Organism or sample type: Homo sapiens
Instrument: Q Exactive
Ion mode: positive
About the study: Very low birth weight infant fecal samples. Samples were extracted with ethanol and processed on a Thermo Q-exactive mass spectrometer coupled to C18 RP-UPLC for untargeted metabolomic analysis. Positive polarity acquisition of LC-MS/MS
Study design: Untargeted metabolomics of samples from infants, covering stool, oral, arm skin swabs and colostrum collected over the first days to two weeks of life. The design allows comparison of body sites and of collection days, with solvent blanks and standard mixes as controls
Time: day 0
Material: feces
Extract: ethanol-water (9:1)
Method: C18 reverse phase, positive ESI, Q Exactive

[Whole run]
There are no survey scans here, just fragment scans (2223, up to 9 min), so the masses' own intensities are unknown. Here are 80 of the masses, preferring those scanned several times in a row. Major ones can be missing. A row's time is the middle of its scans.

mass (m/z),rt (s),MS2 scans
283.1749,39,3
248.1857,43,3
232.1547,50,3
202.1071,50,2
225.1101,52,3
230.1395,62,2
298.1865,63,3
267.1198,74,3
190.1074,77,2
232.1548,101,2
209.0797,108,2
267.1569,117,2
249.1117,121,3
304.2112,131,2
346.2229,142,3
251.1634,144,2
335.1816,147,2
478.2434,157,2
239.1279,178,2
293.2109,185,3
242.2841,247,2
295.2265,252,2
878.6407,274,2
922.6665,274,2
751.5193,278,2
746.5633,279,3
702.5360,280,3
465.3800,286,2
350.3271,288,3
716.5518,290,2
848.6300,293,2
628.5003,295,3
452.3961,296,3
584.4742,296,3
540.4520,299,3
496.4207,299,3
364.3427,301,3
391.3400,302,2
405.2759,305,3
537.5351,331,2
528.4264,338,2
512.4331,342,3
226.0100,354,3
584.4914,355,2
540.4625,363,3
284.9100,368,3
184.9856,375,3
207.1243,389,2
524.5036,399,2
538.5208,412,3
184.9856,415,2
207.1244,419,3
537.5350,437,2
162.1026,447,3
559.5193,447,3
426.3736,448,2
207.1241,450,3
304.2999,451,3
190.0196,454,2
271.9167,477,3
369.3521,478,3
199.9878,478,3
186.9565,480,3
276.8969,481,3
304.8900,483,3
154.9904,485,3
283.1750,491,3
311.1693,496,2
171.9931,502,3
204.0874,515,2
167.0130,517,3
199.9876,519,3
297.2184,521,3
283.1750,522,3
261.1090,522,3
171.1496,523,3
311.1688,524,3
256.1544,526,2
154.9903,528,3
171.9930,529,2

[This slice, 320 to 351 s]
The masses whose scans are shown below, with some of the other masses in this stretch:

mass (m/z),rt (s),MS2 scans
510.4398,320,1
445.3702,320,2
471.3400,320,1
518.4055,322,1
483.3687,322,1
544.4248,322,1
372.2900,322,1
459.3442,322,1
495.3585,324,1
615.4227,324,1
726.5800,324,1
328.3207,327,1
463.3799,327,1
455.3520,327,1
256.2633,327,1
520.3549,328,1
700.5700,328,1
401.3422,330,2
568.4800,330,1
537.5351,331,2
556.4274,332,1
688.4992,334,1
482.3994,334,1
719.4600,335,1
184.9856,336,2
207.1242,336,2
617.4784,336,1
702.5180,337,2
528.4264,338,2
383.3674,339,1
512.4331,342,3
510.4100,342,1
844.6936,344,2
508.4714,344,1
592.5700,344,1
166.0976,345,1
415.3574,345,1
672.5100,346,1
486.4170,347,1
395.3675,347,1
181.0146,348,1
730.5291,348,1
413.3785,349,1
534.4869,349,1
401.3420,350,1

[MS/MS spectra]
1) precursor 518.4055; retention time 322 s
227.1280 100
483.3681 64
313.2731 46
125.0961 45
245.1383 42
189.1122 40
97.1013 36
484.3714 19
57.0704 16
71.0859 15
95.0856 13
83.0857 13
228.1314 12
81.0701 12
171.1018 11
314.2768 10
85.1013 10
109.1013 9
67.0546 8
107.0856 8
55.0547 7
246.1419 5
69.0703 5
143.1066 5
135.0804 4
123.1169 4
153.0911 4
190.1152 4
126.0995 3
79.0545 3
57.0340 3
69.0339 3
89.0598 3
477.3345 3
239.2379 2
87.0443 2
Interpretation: Tentative composition C28H56NO7+.
Peaks:
  483.3681 = C28H51O6+
  313.2731 = C19H37O3+
  245.1383 = C12H21O5+
  227.1280 = C12H19O4+
  189.1122 = C9H17O4+
  171.1018 = C9H15O3+
  143.1066 = C8H15O2+
  135.0804 = C9H11O+
  125.0961 = C8H13O+
  123.1169 = C9H15+
  109.1013 = C8H13+
  107.0856 = C8H11+
  97.1013 = C7H13+
  95.0856 = C7H11+
  85.1013 = C6H13+
  83.0857 = C6H11+
  81.0701 = C6H9+
  71.0859 = C5H11+
  69.0703 = C5H9+
  67.0546 = C5H7+
  57.0704 = C4H9+
  55.0547 = C4H7+

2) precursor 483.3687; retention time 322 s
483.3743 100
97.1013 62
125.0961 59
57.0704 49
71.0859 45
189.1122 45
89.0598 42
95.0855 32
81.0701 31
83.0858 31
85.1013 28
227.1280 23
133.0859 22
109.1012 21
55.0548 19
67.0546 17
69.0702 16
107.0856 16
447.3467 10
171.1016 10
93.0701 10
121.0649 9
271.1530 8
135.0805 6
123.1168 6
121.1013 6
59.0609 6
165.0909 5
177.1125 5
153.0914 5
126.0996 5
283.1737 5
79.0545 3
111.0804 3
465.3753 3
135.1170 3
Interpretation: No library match. Ranked ion formulas (unconfirmed): C28H51O6+ 0.73. The first would be C28H50O6 as [M+H]+. If C28H51O6+: fragments: 447.3467 C28H47O4+, 271.1530 C14H23O5+, 227.1280 C12H19O4+, 189.1122 C9H17O4+, 171.1016 C9H15O3+, 165.0909 C10H13O2+, 153.0914 C9H13O2+, 135.1170 C10H15+, 135.0805 C9H11O+, 125.0961 C8H13O+, 123.1168 C9H15+, 121.1013 C9H13+, 121.0649 C8H9O+, 111.0804 C7H11O+, 109.1012 C8H13+, 107.0856 C8H11+, 97.1013 C7H13+, 95.0855 C7H11+, 93.0701 C7H9+, 85.1013 C6H13+, 83.0858 C6H11+, 81.0701 C6H9+, 79.0545 C6H7+, 71.0859 C5H11+, 69.0702 C5H9+, 67.0546 C5H7+, 57.0704 C4H9+, 55.0548 C4H7+. Precursor loses 2 H2O to 447.3467.

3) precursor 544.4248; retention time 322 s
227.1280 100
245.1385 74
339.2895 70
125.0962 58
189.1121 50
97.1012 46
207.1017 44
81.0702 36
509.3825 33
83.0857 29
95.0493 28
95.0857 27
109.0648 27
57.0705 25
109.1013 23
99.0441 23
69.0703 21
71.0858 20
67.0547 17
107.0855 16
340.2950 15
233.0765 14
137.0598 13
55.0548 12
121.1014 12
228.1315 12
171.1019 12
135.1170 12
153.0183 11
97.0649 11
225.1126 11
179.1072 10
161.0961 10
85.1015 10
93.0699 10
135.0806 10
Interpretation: Tentative composition C30H58NO7+.
Peaks:
  509.3825 = C30H53O6+
  339.2895 = C21H39O3+
  245.1385 = C12H21O5+
  227.1280 = C12H19O4+
  225.1126 = C12H17O4+
  207.1017 = C12H15O3+
  189.1121 = C9H17O4+
  179.1072 = C11H15O2+
  171.1019 = C9H15O3+
  161.0961 = C11H13O+
  153.0183 = C7H5O4+
  137.0598 = C8H9O2+
  135.1170 = C10H15+
  135.0806 = C9H11O+
  125.0962 = C8H13O+
  121.1014 = C9H13+
  109.1013 = C8H13+
  109.0648 = C7H9O+
  107.0855 = C8H11+
  99.0441 = C5H7O2+
  97.1012 = C7H13+
  97.0649 = C6H9O+
  95.0857 = C7H11+
  95.0493 = C6H7O+
  93.0699 = C7H9+
  85.1015 = C6H13+
  83.0857 = C6H11+
  81.0702 = C6H9+
  71.0858 = C5H11+
  69.0703 = C5H9+
  67.0547 = C5H7+
  57.0705 = C4H9+
  55.0548 = C4H7+

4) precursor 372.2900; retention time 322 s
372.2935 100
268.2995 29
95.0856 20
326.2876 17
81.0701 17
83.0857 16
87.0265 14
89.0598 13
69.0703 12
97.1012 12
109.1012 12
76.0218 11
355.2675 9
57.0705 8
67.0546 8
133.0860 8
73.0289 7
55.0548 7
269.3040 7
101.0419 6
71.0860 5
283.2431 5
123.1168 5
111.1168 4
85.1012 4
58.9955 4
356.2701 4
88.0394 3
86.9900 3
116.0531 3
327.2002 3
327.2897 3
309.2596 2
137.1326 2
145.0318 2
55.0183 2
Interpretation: Ion C21H42NO2S+, likely [M+H]+ of C21H41NO2S; structure open. Likely class: Carboxylic acids and derivatives.
Peaks:
  372.2935 = C21H42NO2S+ (precursor)
  355.2675 = C21H39O2S+
  326.2876 = C20H40NS+
  309.2596 = C20H37S+
  268.2995 = C18H38N+
  145.0318 = C6H9O2S+
  137.1326 = C10H17+
  123.1168 = C9H15+
  116.0531 = C5H10NS+
  111.1168 = C8H15+
  109.1012 = C8H13+
  101.0419 = C5H9S+
  97.1012 = C7H13+
  95.0856 = C7H11+
  88.0394 = C3H6NO2+
  87.0265 = C4H7S+
  86.9900 = C3H3OS+
  85.1012 = C6H13+
  83.0857 = C6H11+
  81.0701 = C6H9+
  76.0218 = C2H6NS+
  73.0289 = C3H5O2+
  71.0860 = C5H11+
  69.0703 = C5H9+
  67.0546 = C5H7+
  58.9955 = C2H3S+
  57.0705 = C4H9+
  55.0548 = C4H7+
  55.0183 = C3H3O+
Possible structures for C21H41NO2S [M+H]+ (probability):
  CCCCCCCCCCCCCCCCCC1NC(C(=O)O)CS1 (in silico) 0.20
  other 0.80

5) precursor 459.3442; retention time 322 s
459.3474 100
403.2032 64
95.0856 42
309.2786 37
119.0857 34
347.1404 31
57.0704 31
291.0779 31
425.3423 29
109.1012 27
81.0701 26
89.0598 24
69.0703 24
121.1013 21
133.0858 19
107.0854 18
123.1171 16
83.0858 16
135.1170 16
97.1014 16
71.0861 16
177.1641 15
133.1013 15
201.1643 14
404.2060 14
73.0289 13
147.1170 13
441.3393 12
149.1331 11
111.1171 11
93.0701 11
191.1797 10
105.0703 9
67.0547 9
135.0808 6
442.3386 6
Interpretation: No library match. Formula: undetermined. Small ions: 149.1331 C11H17+, 147.1170 C11H15+, 135.1170 C10H15+, 133.1013 C10H13+, 123.1171 C9H15+, 121.1013 C9H13+, 119.0857 C9H11+, 111.1171 C8H15+, 109.1012 C8H13+, 107.0854 C8H11+, 105.0703 C8H9+, 97.1014 C7H13+, 95.0856 C7H11+, 93.0701 C7H9+, 89.0598 C4H9O2+, 83.0858 C6H11+, 81.0701 C6H9+, 73.0289 C3H5O2+, 71.0861 C5H11+, 69.0703 C5H9+, 67.0547 C5H7+, 57.0704 C4H9+. Commonly read as 89.0598 (polyethylene glycol unit), though other structures fit.

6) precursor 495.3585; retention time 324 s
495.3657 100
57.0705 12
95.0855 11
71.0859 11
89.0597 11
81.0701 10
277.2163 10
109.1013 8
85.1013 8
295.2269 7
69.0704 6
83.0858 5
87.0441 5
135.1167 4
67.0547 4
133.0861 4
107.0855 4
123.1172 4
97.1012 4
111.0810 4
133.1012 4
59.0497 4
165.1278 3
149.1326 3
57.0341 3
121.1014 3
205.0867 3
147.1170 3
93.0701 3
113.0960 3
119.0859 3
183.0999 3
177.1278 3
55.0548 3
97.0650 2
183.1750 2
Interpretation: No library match. Formula: undetermined. Small ions: 149.1326 C11H17+, 147.1170 C11H15+, 135.1167 C10H15+, 133.1012 C10H13+, 123.1172 C9H15+, 121.1014 C9H13+, 119.0859 C9H11+, 109.1013 C8H13+, 107.0855 C8H11+, 97.1012 C7H13+, 95.0855 C7H11+, 93.0701 C7H9+, 89.0597 C4H9O2+, 87.0441 C4H7O2+, 85.1013 C6H13+, 83.0858 C6H11+, 81.0701 C6H9+, 71.0859 C5H11+, 69.0704 C5H9+, 67.0547 C5H7+, 59.0497 C3H7O+, 57.0705 C4H9+, 57.0341 C3H5O+, 55.0548 C4H7+. Commonly read as 89.0597 (polyethylene glycol unit), though other structures fit.

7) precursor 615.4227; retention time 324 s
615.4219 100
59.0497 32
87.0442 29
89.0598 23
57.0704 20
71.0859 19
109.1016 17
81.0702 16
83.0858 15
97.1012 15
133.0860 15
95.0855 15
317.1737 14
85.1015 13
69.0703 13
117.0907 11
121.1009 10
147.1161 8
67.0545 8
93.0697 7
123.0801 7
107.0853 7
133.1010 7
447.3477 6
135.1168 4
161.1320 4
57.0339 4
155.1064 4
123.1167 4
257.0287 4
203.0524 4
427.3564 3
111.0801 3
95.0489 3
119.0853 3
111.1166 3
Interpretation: Ion C35H60NaO7+, likely [M+Na]+ of C35H60O7; structure open. This scan alone may not settle the call.
Peaks:
  615.4219 = C35H60NaO7+ (precursor)
  203.0524 = C6H12NaO6+
  161.1320 = C12H17+
  155.1064 = C9H15O2+
  147.1161 = C11H15+
  135.1168 = C10H15+
  133.1010 = C10H13+
  123.1167 = C9H15+
  123.0801 = C8H11O+
  121.1009 = C9H13+
  119.0853 = C9H11+
  117.0907 = C6H13O2+
  111.1166 = C8H15+
  111.0801 = C7H11O+
  109.1016 = C8H13+
  107.0853 = C8H11+
  97.1012 = C7H13+
  95.0855 = C7H11+
  95.0489 = C6H7O+
  93.0697 = C7H9+
  87.0442 = C4H7O2+
  85.1015 = C6H13+
  83.0858 = C6H11+
  81.0702 = C6H9+
  71.0859 = C5H11+
  69.0703 = C5H9+
  67.0545 = C5H7+
  59.0497 = C3H7O+
  57.0704 = C4H9+
  57.0339 = C3H5O+

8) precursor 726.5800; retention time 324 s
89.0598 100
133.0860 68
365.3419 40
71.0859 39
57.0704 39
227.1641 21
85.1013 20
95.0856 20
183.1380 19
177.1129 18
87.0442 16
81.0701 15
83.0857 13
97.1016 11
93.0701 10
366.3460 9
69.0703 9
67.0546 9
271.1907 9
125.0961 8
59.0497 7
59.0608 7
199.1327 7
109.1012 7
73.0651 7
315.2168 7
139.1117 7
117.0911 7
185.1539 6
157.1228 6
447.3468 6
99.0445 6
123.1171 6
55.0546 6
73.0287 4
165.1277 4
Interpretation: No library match. Formula: undetermined. Small ions: 123.1171 C9H15+, 109.1012 C8H13+, 97.1016 C7H13+, 95.0856 C7H11+, 93.0701 C7H9+, 89.0598 C4H9O2+, 87.0442 C4H7O2+, 85.1013 C6H13+, 83.0857 C6H11+, 81.0701 C6H9+, 71.0859 C5H11+, 69.0703 C5H9+, 67.0546 C5H7+, 59.0608 C2H7N2+, 59.0497 C3H7O+, 57.0704 C4H9+, 55.0546 C4H7+. Commonly read as 89.0598 (polyethylene glycol unit), though other structures fit.

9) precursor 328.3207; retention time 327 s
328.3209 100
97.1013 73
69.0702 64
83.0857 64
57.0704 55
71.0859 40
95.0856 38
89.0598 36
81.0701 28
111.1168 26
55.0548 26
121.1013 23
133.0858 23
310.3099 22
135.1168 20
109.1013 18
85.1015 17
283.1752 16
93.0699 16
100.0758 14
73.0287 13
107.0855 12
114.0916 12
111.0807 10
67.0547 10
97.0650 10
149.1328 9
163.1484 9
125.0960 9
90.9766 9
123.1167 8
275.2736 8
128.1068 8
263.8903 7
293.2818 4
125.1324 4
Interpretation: Composition C20H42NO2+; not identified further. Likely class: Fatty Acyls.
Peaks:
  328.3209 = C20H42NO2+ (precursor)
  310.3099 = C20H40NO+
  275.2736 = C20H35+
  163.1484 = C12H19+
  149.1328 = C11H17+
  135.1168 = C10H15+
  128.1068 = C7H14NO+
  125.1324 = C9H17+
  125.0960 = C8H13O+
  123.1167 = C9H15+
  121.1013 = C9H13+
  114.0916 = C6H12NO+
  111.1168 = C8H15+
  111.0807 = C7H11O+
  109.1013 = C8H13+
  107.0855 = C8H11+
  100.0758 = C5H10NO+
  97.1013 = C7H13+
  97.0650 = C6H9O+
  95.0856 = C7H11+
  93.0699 = C7H9+
  85.1015 = C6H13+
  83.0857 = C6H11+
  81.0701 = C6H9+
  73.0287 = C3H5O2+
  71.0859 = C5H11+
  69.0702 = C5H9+
  67.0547 = C5H7+
  57.0704 = C4H9+
  55.0548 = C4H7+

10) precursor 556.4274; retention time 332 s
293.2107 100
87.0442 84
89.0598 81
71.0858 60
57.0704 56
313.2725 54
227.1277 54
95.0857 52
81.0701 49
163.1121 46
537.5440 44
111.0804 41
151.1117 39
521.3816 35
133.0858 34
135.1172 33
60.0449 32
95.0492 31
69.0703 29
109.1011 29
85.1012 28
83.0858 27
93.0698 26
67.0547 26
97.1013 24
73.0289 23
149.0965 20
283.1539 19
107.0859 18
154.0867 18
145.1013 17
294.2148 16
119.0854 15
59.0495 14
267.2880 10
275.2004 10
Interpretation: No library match. Formula: undetermined. Small ions: 145.1013 C11H13+, 135.1172 C10H15+, 119.0854 C9H11+, 109.1011 C8H13+, 107.0859 C8H11+, 97.1013 C7H13+, 95.0857 C7H11+, 93.0698 C7H9+, 89.0598 C4H9O2+, 87.0442 C4H7O2+, 85.1012 C6H13+, 83.0858 C6H11+, 81.0701 C6H9+, 73.0289 C3H5O2+, 71.0858 C5H11+, 69.0703 C5H9+, 67.0547 C5H7+, 60.0449 C2H6NO+, 59.0495 C3H7O+, 57.0704 C4H9+. Commonly read as 89.0598 (polyethylene glycol unit), though other structures fit.

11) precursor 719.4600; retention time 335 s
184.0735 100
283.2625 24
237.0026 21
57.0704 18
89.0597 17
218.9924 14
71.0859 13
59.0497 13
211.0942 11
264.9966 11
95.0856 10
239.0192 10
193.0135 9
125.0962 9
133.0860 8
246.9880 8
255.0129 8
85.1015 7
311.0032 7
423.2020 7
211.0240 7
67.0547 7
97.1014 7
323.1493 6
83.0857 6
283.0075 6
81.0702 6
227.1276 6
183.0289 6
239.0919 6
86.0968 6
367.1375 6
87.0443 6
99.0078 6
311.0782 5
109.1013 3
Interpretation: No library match. Formula: undetermined. Small ions: 99.0078 C4H3O3+, 97.1014 C7H13+, 95.0856 C7H11+, 89.0597 C4H9O2+, 87.0443 C4H7O2+, 86.0968 C5H12N+, 85.1015 C6H13+, 83.0857 C6H11+, 81.0702 C6H9+, 71.0859 C5H11+, 67.0547 C5H7+, 59.0497 C3H7O+, 57.0704 C4H9+. Commonly read as 89.0597 (polyethylene glycol unit), though other structures fit.

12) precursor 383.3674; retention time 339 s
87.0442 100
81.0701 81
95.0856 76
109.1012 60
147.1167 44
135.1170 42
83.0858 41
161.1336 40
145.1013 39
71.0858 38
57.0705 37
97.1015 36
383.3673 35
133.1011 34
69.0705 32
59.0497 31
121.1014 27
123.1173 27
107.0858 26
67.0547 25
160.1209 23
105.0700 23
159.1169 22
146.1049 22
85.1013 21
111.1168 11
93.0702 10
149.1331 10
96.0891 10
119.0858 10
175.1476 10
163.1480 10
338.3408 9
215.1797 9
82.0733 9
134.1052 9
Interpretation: Composition C28H47+; not identified further. This scan alone may not settle the call.
Peaks:
  383.3673 = C28H47+ (precursor)
  215.1797 = C16H23+
  175.1476 = C13H19+
  163.1480 = C12H19+
  161.1336 = C12H17+
  159.1169 = C12H15+
  149.1331 = C11H17+
  147.1167 = C11H15+
  145.1013 = C11H13+
  135.1170 = C10H15+
  133.1011 = C10H13+
  123.1173 = C9H15+
  121.1014 = C9H13+
  119.0858 = C9H11+
  111.1168 = C8H15+
  109.1012 = C8H13+
  107.0858 = C8H11+
  105.0700 = C8H9+
  97.1015 = C7H13+
  95.0856 = C7H11+
  93.0702 = C7H9+
  85.1013 = C6H13+
  83.0858 = C6H11+
  81.0701 = C6H9+
  71.0858 = C5H11+
  69.0705 = C5H9+
  67.0547 = C5H7+
  57.0705 = C4H9+
Possible structures (probability):
  Campesterol, CC(C)C(C)CCC(C)C1CCC2C3CC=C4CC(O)CCC4(C)C3CCC12C as [M+H-H2O]+ 0.23
  6alpha-hydroxycampestanol, CC(C)C(C)CCC(C)C1CCC2C3CC(O)C4CC(O)CCC4(C)C3CCC12C as [M+H-2H2O]+ 0.03
  other 0.74

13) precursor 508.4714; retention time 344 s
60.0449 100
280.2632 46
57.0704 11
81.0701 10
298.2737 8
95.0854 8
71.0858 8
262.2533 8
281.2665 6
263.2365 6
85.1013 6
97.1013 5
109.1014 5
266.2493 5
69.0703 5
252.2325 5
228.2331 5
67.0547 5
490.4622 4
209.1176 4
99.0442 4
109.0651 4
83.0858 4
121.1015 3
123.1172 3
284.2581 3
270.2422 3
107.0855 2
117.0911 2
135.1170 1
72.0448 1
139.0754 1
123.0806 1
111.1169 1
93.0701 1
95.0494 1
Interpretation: Likely the lipid Cer 32:1;O3 (C32H63NO4, [M+H-H2O]+).
Peaks:
  490.4622 = C32H60NO2+
  298.2737 = C18H36NO2+
  280.2632 = C18H34NO+
  266.2493 = C17H32NO+
  263.2365 = C18H31O+
  262.2533 = C18H32N+
  252.2325 = C16H30NO+
  228.2331 = C14H30NO+
  209.1176 = C12H17O3+
  109.1014 = C8H13+
  109.0651 = C7H9O+
  99.0442 = C5H7O2+
  97.1013 = C7H13+
  95.0854 = C7H11+
  85.1013 = C6H13+
  81.0701 = C6H9+
  71.0858 = C5H11+
  69.0703 = C5H9+
  67.0547 = C5H7+
  60.0449 = C2H6NO+
  57.0704 = C4H9+

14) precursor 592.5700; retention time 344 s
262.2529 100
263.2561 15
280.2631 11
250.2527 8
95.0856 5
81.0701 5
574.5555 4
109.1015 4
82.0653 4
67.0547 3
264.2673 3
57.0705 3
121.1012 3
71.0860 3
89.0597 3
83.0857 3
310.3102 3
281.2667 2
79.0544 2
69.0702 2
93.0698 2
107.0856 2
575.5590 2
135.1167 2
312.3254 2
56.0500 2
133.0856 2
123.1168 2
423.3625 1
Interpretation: Ion C38H74NO3+, likely [M+H]+ of C38H73NO3; structure open. Likely class: Fatty Acyls.
Peaks:
  574.5555 = C38H72NO2+
  280.2631 = C18H34NO+
  262.2529 = C18H32N+
  250.2527 = C17H32N+
  95.0856 = C7H11+
  81.0701 = C6H9+

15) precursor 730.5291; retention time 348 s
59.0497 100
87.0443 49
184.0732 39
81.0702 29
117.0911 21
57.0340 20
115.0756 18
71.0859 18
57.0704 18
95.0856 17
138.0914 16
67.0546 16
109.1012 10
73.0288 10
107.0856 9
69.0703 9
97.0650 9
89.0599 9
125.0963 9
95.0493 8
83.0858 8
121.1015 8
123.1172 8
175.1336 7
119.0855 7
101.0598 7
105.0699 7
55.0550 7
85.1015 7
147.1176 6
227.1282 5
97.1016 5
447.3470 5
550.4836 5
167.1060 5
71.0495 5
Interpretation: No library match. Ranked ion formulas (unconfirmed): C43H72NO8+ 0.15; C40H76NO8S+ 0.09. Small ions: 147.1176 C11H15+, 123.1172 C9H15+, 121.1015 C9H13+, 119.0855 C9H11+, 109.1012 C8H13+, 107.0856 C8H11+, 105.0699 C8H9+, 97.1016 C7H13+, 95.0856 C7H11+, 89.0599 C4H9O2+, 87.0443 C4H7O2+, 85.1015 C6H13+, 83.0858 C6H11+, 81.0702 C6H9+, 73.0288 C3H5O2+, 71.0859 C5H11+, 69.0703 C5H9+, 67.0546 C5H7+, 59.0497 C3H7O+, 57.0704 C4H9+, 57.0340 C3H5O+, 55.0550 C4H7+.

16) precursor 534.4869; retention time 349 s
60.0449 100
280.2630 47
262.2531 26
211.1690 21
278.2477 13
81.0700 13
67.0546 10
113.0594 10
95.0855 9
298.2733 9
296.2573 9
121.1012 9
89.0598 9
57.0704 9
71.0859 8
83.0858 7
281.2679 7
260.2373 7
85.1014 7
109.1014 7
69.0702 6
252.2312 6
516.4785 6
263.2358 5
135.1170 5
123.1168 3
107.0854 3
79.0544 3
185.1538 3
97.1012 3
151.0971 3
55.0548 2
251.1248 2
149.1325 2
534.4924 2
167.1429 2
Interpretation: Formula only (level 4): C34H63NO3, [M+H]+.
Peaks:
  534.4924 = C34H64NO3+ (precursor)
  516.4785 = C34H62NO2+
  298.2733 = C18H36NO2+
  296.2573 = C18H34NO2+
  280.2630 = C18H34NO+
  278.2477 = C18H32NO+
  263.2358 = C18H31O+
  262.2531 = C18H32N+
  260.2373 = C18H30N+
  252.2312 = C16H30NO+
  211.1690 = C13H23O2+
  135.1170 = C10H15+
  121.1012 = C9H13+
  113.0594 = C6H9O2+
  109.1014 = C8H13+
  95.0855 = C7H11+
  85.1014 = C6H13+
  83.0858 = C6H11+
  81.0700 = C6H9+
  71.0859 = C5H11+
  69.0702 = C5H9+
  67.0546 = C5H7+
  60.0449 = C2H6NO+
  57.0704 = C4H9+

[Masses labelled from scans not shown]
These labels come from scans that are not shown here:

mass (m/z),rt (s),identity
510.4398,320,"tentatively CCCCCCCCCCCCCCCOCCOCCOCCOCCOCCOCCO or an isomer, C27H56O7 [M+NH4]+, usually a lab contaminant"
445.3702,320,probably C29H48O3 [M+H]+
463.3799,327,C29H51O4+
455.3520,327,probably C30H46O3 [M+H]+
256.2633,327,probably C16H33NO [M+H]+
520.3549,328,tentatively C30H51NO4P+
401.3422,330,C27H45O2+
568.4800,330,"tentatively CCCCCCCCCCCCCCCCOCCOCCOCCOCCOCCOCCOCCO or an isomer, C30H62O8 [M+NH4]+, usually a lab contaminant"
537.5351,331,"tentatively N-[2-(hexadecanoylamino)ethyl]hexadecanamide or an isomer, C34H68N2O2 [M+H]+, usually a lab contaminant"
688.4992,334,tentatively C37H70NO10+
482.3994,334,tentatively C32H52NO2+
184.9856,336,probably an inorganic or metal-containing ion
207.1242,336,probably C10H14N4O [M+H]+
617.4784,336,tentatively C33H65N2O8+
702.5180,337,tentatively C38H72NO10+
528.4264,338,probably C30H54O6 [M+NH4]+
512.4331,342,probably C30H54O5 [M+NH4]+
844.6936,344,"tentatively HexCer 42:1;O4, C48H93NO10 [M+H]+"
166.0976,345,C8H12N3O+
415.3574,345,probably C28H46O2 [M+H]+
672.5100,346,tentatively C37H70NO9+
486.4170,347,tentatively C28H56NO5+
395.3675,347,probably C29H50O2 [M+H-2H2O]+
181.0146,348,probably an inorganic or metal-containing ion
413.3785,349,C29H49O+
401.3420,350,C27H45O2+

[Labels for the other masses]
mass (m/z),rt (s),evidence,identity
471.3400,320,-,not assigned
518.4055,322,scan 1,tentatively C28H56NO7+
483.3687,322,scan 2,not assigned
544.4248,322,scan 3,tentatively C30H58NO7+
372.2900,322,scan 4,probably C21H41NO2S [M+H]+
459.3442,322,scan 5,not assigned
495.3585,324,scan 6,not assigned
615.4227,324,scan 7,probably C35H60O7 [M+Na]+
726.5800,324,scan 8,not assigned
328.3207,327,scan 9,C20H42NO2+
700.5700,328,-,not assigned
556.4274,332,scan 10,not assigned
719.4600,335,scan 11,not assigned
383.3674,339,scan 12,probably C28H47+
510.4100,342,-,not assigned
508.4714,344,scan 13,"likely Cer 32:1;O3, C32H63NO4 [M+H-H2O]+"
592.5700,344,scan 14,probably C38H73NO3 [M+H]+
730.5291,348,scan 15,not assigned
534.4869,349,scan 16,probably C34H63NO3 [M+H]+